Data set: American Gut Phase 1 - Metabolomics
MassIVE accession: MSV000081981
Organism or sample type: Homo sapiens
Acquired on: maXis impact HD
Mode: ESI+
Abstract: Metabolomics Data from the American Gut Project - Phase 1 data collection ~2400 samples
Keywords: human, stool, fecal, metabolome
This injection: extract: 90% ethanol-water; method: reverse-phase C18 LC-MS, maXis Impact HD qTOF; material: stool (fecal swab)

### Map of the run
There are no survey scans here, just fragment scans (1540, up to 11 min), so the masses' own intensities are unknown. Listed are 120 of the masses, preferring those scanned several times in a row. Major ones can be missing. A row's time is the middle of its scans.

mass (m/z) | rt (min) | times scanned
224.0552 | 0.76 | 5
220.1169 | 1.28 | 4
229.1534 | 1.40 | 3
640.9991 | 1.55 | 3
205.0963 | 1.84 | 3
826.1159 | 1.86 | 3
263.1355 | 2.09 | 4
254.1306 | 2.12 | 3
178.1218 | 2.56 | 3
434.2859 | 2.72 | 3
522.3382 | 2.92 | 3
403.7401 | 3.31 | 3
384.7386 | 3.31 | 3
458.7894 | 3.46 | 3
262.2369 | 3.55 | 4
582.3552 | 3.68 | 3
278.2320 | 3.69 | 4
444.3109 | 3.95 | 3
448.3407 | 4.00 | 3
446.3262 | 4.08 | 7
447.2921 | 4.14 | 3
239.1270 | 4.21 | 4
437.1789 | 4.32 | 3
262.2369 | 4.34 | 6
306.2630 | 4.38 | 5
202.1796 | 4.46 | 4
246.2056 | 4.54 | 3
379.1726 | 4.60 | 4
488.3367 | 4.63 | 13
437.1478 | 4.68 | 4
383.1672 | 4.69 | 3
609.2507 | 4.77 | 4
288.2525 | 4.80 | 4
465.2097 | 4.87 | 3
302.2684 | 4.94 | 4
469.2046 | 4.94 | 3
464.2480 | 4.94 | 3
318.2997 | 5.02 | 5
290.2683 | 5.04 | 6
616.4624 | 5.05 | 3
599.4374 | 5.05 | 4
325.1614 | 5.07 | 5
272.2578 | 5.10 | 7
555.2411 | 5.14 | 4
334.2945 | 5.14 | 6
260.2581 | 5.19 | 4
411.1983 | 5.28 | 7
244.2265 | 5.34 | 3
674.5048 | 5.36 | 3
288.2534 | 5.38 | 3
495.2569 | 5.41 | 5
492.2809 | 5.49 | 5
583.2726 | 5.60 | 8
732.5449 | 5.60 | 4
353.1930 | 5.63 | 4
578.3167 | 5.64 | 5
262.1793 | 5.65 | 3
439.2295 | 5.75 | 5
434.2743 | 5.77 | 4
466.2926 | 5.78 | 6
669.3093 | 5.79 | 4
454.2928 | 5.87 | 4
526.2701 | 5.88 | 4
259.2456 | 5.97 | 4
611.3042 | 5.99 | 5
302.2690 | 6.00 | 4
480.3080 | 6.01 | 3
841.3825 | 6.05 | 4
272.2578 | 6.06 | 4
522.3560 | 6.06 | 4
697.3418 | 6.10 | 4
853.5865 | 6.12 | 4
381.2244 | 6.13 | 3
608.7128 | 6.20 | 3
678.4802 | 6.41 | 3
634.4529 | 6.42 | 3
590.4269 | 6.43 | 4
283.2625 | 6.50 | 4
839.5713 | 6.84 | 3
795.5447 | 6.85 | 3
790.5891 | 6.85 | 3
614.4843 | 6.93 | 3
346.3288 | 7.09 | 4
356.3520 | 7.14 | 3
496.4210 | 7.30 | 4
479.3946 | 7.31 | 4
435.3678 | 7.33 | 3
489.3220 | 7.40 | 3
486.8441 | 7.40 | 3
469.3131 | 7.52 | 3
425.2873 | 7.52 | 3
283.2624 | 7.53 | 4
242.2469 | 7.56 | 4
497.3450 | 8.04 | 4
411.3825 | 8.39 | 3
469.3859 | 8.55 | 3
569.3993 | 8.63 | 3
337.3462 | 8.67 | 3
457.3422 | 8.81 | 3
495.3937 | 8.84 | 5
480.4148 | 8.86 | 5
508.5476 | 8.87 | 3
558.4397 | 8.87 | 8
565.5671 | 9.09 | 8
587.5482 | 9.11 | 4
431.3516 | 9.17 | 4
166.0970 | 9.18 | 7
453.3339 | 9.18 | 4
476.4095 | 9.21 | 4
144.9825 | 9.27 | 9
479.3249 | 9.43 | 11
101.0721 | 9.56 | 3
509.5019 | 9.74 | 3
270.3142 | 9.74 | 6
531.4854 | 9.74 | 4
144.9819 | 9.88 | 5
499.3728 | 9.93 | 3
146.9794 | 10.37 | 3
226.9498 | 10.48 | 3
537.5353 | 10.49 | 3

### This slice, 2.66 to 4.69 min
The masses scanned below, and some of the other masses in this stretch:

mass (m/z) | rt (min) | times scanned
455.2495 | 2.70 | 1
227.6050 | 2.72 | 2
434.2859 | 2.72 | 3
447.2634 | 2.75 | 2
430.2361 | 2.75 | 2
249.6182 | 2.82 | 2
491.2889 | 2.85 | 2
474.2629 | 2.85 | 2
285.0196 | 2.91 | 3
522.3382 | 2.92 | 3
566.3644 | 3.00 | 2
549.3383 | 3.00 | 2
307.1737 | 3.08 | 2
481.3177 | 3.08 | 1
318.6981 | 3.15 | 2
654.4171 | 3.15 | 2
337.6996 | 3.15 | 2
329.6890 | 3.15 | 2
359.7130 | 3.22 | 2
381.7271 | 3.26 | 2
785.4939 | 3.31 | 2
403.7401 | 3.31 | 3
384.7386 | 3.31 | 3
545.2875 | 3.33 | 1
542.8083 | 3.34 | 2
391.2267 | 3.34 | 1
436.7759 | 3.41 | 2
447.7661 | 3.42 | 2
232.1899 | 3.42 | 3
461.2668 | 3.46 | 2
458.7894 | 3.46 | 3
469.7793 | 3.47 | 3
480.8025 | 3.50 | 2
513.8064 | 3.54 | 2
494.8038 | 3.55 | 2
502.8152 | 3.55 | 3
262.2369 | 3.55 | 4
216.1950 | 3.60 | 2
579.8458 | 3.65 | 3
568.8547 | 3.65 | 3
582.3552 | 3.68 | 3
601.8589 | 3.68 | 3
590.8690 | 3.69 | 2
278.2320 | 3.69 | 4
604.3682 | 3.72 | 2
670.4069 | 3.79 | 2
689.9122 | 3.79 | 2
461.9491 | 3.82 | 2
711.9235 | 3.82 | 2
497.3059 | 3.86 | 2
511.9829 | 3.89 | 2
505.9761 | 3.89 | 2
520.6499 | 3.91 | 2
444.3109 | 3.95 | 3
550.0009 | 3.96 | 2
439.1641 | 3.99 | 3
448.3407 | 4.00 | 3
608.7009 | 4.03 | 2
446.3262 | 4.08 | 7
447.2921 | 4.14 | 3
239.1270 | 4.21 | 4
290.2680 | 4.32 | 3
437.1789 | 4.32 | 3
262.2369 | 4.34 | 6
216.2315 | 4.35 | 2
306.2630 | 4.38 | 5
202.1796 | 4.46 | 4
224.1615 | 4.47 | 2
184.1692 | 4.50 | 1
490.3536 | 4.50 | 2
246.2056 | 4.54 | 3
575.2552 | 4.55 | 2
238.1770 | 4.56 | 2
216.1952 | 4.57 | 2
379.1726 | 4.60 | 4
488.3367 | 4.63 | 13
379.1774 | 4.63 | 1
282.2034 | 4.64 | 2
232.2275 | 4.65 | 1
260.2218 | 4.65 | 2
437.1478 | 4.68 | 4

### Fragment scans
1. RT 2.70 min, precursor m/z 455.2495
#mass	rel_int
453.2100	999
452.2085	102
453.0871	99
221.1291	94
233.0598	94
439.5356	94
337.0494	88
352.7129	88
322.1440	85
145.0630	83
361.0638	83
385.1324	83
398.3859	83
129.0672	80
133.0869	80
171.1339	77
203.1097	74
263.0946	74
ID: Best ion formula, uncertain: C20H39O11+. A better scan would help confirm this. Some main peaks are unassigned, so the spectrum may be mixed.

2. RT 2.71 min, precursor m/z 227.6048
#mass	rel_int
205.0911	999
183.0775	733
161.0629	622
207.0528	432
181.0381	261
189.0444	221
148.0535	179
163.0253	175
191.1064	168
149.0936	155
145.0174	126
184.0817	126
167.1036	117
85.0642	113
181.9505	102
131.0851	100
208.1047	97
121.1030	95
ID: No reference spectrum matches. Formula: undetermined.

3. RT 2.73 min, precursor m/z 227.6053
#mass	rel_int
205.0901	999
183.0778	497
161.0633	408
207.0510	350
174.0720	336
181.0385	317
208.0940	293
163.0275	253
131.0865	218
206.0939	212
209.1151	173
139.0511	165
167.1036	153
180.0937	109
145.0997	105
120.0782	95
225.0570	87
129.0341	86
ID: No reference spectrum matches. Formula: undetermined.

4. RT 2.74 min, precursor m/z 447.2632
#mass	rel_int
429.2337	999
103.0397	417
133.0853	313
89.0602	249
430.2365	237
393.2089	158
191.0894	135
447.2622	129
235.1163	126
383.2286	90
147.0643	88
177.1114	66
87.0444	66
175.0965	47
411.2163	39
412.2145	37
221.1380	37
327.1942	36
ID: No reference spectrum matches. Formula: undetermined. By mass alone: 103.0397 C4H7O3+, 89.0602 C4H9O2+, 87.0444 C4H7O2+. Possible markers: 89.0602 (polyethylene glycol unit).

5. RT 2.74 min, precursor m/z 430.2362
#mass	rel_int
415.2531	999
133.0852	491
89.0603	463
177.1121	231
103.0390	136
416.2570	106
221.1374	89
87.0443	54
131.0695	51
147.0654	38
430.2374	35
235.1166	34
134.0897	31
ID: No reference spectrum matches. Formula: undetermined. By mass alone: 103.0390 C4H7O3+, 89.0603 C4H9O2+, 87.0443 C4H7O2+. Possible markers: 89.0603 (polyethylene glycol unit).

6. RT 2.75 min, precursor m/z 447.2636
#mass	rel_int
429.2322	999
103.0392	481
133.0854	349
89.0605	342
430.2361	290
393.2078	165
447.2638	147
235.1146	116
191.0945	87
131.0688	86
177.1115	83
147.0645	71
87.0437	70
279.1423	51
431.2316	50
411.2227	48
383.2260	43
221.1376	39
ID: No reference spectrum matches. Tentative formulas, best first: C20H39N4O5S+ 0.24. By mass alone: 103.0392 C4H7O3+, 89.0605 C4H9O2+, 87.0437 C4H7O2+. Possible markers: 89.0605 (polyethylene glycol unit).

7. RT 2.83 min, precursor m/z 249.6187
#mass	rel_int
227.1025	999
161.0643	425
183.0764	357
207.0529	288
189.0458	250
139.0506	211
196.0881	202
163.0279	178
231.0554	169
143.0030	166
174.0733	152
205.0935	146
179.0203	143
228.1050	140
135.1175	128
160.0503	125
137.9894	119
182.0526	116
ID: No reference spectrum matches. Formula: undetermined.

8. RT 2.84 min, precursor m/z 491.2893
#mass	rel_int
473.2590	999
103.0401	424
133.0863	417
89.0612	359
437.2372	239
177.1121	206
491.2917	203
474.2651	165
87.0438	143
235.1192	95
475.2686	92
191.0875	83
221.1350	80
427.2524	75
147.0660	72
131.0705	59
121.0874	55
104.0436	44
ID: Best ion formula, uncertain: C28H44O5P+. This spectrum alone may not be enough to confirm it.

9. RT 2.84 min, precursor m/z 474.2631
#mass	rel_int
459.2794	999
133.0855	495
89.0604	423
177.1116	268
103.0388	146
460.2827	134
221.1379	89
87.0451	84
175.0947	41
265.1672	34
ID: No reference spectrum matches. Formula: undetermined. By mass alone: 103.0388 C4H7O3+, 89.0604 C4H9O2+, 87.0451 C4H7O2+. Possible markers: 89.0604 (polyethylene glycol unit).

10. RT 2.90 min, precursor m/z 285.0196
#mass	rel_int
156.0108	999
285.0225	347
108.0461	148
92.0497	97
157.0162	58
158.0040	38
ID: Likely Sulfachloropyridazine, Nc1ccc(S(=O)(=O)Nc2ccc(Cl)nn2)cc1 (C10H9ClN4O2S, [M+H]+). Likely class: Benzene and substituted derivatives.
Candidates for C10H9ClN4O2S [M+H]+, with the chance of each:
Sulfachloropyridazine, Nc1ccc(S(=O)(=O)Nc2ccc(Cl)nn2)cc1, p=89%
Sulfaclozine, Nc1ccc(S(=O)(=O)Nc2cncc(Cl)n2)cc1, p=4%
not listed, p=7%

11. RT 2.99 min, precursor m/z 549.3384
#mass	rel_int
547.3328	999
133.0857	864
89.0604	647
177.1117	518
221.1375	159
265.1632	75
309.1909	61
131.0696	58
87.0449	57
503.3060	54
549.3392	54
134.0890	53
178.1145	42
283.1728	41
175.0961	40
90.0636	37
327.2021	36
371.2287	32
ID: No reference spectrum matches. Formula: undetermined. By mass alone: 89.0604 C4H9O2+, 87.0449 C4H7O2+. Possible markers: 89.0604 (polyethylene glycol unit).

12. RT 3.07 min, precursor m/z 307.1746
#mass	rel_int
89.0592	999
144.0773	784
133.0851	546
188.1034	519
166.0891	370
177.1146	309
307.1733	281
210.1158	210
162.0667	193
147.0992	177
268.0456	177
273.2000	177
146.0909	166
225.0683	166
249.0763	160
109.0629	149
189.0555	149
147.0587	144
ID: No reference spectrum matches. Formula: undetermined. By mass alone: 89.0592 C4H9O2+. Possible markers: 89.0592 (polyethylene glycol unit).

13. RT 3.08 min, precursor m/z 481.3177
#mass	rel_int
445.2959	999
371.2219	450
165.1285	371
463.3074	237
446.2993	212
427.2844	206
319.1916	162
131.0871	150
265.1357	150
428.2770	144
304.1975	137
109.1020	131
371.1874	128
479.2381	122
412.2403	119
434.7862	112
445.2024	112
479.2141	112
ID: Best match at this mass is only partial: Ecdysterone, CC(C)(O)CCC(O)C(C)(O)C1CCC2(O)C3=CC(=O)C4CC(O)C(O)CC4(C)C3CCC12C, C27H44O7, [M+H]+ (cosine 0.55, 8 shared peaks). Formula: undetermined. Losses from the precursor: H2O to 463.3074. By mass alone: 165.1285 C11H17O+, 109.1020 C8H13+.

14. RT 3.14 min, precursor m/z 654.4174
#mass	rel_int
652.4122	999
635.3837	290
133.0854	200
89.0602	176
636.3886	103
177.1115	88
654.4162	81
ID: Tentatively HO-PEG14-OH, OCCOCCOCCOCCOCCOCCOCCOCCOCCOCCOCCOCCOCCOCCO (C28H58O15, [M+NH4]+). What was isolated is the M+2 isotope of that ion.

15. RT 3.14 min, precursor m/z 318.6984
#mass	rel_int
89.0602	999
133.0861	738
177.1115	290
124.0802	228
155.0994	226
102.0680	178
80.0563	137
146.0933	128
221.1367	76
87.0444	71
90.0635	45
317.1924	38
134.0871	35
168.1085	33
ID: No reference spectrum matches. Formula: undetermined. By mass alone: 89.0602 C4H9O2+, 87.0444 C4H7O2+. Possible markers: 89.0602 (polyethylene glycol unit).

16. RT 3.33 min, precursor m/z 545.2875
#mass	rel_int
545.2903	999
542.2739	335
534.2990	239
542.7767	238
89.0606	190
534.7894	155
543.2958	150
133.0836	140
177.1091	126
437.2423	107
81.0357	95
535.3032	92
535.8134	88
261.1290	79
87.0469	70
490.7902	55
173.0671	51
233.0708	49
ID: Best ion formula, uncertain: C32H42NaO6+. This ion alone may not settle the call. Some main peaks are unassigned, so the spectrum may be mixed.

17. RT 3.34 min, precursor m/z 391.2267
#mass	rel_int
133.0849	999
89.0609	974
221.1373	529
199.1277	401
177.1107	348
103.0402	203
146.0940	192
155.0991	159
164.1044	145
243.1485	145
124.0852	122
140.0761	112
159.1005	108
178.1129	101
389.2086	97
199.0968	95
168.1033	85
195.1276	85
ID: Probably not a sample metabolite as such: magnesium adduct ion, MgC14H36N2O7Na+.

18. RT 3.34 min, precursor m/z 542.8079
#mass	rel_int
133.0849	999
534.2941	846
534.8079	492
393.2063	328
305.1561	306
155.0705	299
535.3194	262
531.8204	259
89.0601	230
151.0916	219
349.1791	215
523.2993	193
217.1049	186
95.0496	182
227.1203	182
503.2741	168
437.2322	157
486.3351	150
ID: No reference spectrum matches. Formula: undetermined. By mass alone: 89.0601 C4H9O2+. Possible markers: 89.0601 (polyethylene glycol unit).

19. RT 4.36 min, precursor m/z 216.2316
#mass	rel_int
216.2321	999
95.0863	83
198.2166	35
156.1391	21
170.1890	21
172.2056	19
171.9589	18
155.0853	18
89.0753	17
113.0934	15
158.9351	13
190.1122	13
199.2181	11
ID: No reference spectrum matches. Formula: undetermined. By mass alone: 172.2056 C11H26N+.

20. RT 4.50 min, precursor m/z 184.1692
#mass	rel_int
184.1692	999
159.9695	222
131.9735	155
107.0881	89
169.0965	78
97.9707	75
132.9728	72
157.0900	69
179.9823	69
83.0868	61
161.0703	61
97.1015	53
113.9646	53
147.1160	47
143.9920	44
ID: Best ion formula, uncertain: C11H22NO+.

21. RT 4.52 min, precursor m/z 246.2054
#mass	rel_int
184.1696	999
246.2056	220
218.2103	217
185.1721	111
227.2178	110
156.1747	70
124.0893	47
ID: C13H28NO3+; most likely C13H27NO3 as [M+H]+. No structure assigned. A better scan would help confirm this.

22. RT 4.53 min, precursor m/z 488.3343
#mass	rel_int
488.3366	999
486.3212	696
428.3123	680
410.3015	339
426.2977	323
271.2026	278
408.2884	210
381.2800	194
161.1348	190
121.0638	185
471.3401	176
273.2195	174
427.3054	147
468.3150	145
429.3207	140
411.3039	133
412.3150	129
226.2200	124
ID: Composition C29H46NO5+; not identified further. A better scan would help confirm this.

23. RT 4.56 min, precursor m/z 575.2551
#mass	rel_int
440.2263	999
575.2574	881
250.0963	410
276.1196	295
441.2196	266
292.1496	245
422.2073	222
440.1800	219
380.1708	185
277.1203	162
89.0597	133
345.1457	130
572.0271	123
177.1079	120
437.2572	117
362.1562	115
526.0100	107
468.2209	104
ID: Fragments: 292.1496 C20H19FN+, 276.1196 C19H15FN+, 177.1079 C12H14F+. Likely para-Hydroxyatorvastatin, CC(C)c1c(C(=O)Nc2ccc(O)cc2)c(-c2ccccc2)c(-c2ccc(F)cc2)n1CCC(O)CC(O)CC(=O)O or a close isomer (C33H35FN2O6, [M+H]+). Likely class: Pyrroles.
Candidates for C33H35FN2O6 [M+H]+, with the chance of each:
para-Hydroxyatorvastatin, CC(C)c1c(C(=O)Nc2ccc(O)cc2)c(-c2ccccc2)c(-c2ccc(F)cc2)n1CCC(O)CC(O)CC(=O)O, p=32%
ortho-Hydroxyatorvastatin, CC(C)c1c(C(=O)Nc2ccccc2O)c(-c2ccccc2)c(-c2ccc(F)cc2)n1CCC(O)CC(O)CC(=O)O, p=31%
not listed, p=37%

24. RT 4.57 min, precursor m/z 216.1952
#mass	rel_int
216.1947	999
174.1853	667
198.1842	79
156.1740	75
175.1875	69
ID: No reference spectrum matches. Tentative formulas, best first: C12H26NO2+ 0.82. If right, neutral C12H25NO2, [M+H]+. Losses from the precursor: H2O to 198.1842, C2H2O to 174.1853, C2H4O2 to 156.1740. By mass alone: 174.1853 C10H24NO+.

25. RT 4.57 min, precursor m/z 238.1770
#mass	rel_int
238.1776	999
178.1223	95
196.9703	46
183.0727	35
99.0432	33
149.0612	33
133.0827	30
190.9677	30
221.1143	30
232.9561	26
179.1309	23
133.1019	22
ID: Best ion formula, uncertain: C12H25NNaO2+. This ion alone may not settle the call.

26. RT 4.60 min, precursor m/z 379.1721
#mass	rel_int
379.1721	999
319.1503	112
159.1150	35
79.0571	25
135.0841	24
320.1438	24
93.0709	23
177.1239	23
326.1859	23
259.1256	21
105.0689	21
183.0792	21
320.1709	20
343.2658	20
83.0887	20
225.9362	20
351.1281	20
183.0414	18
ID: Fragment formulas: 183.0792 C11H12NaO+, 93.0709 C7H9+. Best ion formula, uncertain: C18H28NaO7+.

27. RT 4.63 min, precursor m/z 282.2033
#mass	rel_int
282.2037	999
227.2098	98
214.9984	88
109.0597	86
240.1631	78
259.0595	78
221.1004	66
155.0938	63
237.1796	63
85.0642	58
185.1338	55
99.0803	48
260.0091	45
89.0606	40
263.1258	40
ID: Composition C14H29NNaO3+; not identified further. This ion alone may not settle the call.

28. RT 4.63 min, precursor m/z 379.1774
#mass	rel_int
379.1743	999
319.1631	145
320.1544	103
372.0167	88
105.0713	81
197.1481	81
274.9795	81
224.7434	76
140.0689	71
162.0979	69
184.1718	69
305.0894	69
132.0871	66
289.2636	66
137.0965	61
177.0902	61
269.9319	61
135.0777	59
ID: Best ion formula, uncertain: C20H27O7+. A better scan would help confirm this.

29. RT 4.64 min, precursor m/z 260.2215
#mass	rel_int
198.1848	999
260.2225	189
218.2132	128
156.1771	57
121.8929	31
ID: C14H30NO3+; most likely C14H29NO3 as [M+H]+. No structure assigned. A better scan would help confirm this.
Candidates for C14H29NO3 [M+H]+, with the chance of each:
N-[2-(2-hydroxyethoxy)ethyl]decanamide, CCCCCCCCCC(=O)NCCOCCO, p=14%
N-[2-(2-hydroxyethoxy)ethyl]-N-octylacetamide, CCCCCCCCN(CCOCCO)C(C)=O, p=5%
N-[3-(2-hydroxyethoxy)propyl]nonanamide, CCCCCCCCC(=O)NCCCOCCO, p=4%
not listed, p=77%

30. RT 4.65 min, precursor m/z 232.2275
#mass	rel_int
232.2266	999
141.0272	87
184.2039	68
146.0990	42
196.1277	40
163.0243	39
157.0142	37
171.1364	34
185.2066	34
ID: Best ion formula, uncertain: C13H30NO2+.

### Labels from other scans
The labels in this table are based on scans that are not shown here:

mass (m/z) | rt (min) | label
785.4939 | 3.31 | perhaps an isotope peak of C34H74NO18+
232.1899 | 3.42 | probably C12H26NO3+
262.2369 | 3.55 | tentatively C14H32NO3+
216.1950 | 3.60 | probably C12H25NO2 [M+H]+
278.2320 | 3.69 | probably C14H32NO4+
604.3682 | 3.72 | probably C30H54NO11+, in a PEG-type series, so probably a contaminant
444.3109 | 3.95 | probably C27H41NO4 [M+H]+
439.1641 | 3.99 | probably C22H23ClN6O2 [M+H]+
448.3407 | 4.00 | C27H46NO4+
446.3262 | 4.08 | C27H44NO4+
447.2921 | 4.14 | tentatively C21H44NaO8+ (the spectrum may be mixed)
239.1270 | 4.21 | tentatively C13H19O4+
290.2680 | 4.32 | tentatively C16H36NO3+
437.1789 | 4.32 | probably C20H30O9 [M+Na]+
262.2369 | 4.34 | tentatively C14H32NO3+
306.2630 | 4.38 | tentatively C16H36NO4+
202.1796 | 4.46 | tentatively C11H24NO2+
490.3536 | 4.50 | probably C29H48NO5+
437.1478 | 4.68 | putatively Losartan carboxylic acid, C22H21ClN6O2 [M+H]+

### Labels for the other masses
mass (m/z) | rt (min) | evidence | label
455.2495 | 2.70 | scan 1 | tentatively C20H39O11+ (the spectrum may be mixed)
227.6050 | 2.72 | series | probably an ethoxylated polymer, one of a series 44.026 Da apart in neutral mass
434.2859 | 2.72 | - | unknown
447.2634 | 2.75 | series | probably an ethoxylated polymer, one of a series 44.026 Da apart in neutral mass
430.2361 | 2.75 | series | probably an ethoxylated polymer, one of a series 44.026 Da apart in neutral mass
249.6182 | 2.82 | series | probably an ethoxylated polymer, one of a series 44.026 Da apart in neutral mass
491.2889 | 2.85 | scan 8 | tentatively C28H44O5P+, in a PEG-type series, so probably a contaminant
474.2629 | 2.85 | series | probably an ethoxylated polymer, one of a series 44.026 Da apart in neutral mass
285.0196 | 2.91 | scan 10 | likely Sulfachloropyridazine, C10H9ClN4O2S [M+H]+, often an added standard
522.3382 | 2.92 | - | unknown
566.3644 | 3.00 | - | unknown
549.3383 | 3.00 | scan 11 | unknown
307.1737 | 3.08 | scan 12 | unknown
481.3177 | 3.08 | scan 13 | unknown
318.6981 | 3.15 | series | probably an ethoxylated polymer, one of a series 44.026 Da apart in neutral mass
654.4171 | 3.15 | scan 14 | perhaps an isotope peak of C28H62NO15+
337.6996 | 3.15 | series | probably an ethoxylated polymer, one of a series 44.026 Da apart in neutral mass
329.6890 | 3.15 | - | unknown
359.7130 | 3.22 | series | probably an ethoxylated polymer, one of a series 44.026 Da apart in neutral mass
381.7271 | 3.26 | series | probably an ethoxylated polymer, one of a series 44.026 Da apart in neutral mass
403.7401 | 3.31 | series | probably an ethoxylated polymer, one of a series 44.026 Da apart in neutral mass
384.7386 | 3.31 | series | probably an ethoxylated polymer, one of a series 44.026 Da apart in neutral mass
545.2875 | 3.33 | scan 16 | tentatively C32H42NaO6+ (the spectrum may be mixed)
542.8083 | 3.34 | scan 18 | unknown
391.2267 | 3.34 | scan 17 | probably a magnesium adduct ion
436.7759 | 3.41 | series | probably an ethoxylated polymer, one of a series 44.026 Da apart in neutral mass
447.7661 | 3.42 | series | probably an ethoxylated polymer, one of a series 44.026 Da apart in neutral mass
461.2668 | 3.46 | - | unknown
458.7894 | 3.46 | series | probably an ethoxylated polymer, one of a series 44.026 Da apart in neutral mass
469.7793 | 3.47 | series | probably an ethoxylated polymer, one of a series 44.026 Da apart in neutral mass
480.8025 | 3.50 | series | probably an ethoxylated polymer, one of a series 44.026 Da apart in neutral mass
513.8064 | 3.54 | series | probably an ethoxylated polymer, one of a series 44.026 Da apart in neutral mass
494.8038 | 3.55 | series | probably an ethoxylated polymer, one of a series 44.026 Da apart in neutral mass
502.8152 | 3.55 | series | probably an ethoxylated polymer, one of a series 44.026 Da apart in neutral mass
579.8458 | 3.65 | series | probably an ethoxylated polymer, one of a series 44.026 Da apart in neutral mass
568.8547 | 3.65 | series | probably an ethoxylated polymer, one of a series 44.026 Da apart in neutral mass
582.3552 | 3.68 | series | probably an ethoxylated polymer, one of a series 44.026 Da apart in neutral mass
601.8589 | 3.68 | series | probably an ethoxylated polymer, one of a series 44.026 Da apart in neutral mass
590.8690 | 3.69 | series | probably an ethoxylated polymer, one of a series 44.026 Da apart in neutral mass
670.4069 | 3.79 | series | probably an ethoxylated polymer, one of a series 44.026 Da apart in neutral mass
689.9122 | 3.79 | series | probably an ethoxylated polymer, one of a series 44.026 Da apart in neutral mass
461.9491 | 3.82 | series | probably an ethoxylated polymer, one of a series 44.026 Da apart in neutral mass
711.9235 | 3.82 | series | probably an ethoxylated polymer, one of a series 44.026 Da apart in neutral mass
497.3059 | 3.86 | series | probably an ethoxylated polymer, one of a series 44.026 Da apart in neutral mass
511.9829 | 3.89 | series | probably an ethoxylated polymer, one of a series 44.026 Da apart in neutral mass
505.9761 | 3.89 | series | probably an ethoxylated polymer, one of a series 44.026 Da apart in neutral mass
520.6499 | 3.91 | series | probably an ethoxylated polymer, one of a series 44.026 Da apart in neutral mass
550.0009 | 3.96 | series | probably an ethoxylated polymer, one of a series 44.026 Da apart in neutral mass
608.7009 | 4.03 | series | probably an ethoxylated polymer, one of a series 44.026 Da apart in neutral mass
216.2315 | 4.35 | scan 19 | unknown
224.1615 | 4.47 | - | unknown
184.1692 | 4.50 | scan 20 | tentatively C11H22NO+
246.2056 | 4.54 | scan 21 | probably C13H27NO3 [M+H]+
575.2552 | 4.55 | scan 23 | likely para-Hydroxyatorvastatin or an isomer, C33H35FN2O6 [M+H]+
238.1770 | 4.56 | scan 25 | tentatively C12H25NNaO2+
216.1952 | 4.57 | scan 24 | unknown
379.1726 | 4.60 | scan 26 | tentatively C18H28NaO7+
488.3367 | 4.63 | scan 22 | probably C29H46NO5+
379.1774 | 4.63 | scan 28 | tentatively C20H27O7+
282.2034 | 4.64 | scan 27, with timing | probably [M+Na]+ of the molecule that gives 260.2218 (C14H29NO3)
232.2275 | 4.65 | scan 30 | tentatively C13H30NO2+
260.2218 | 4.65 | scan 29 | probably C14H29NO3 [M+H]+

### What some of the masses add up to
- At 4.65 min, 2 masses probably come from one molecule, C14H29NO3: 260.2218 [M+H]+ and 282.2034 [M+Na]+.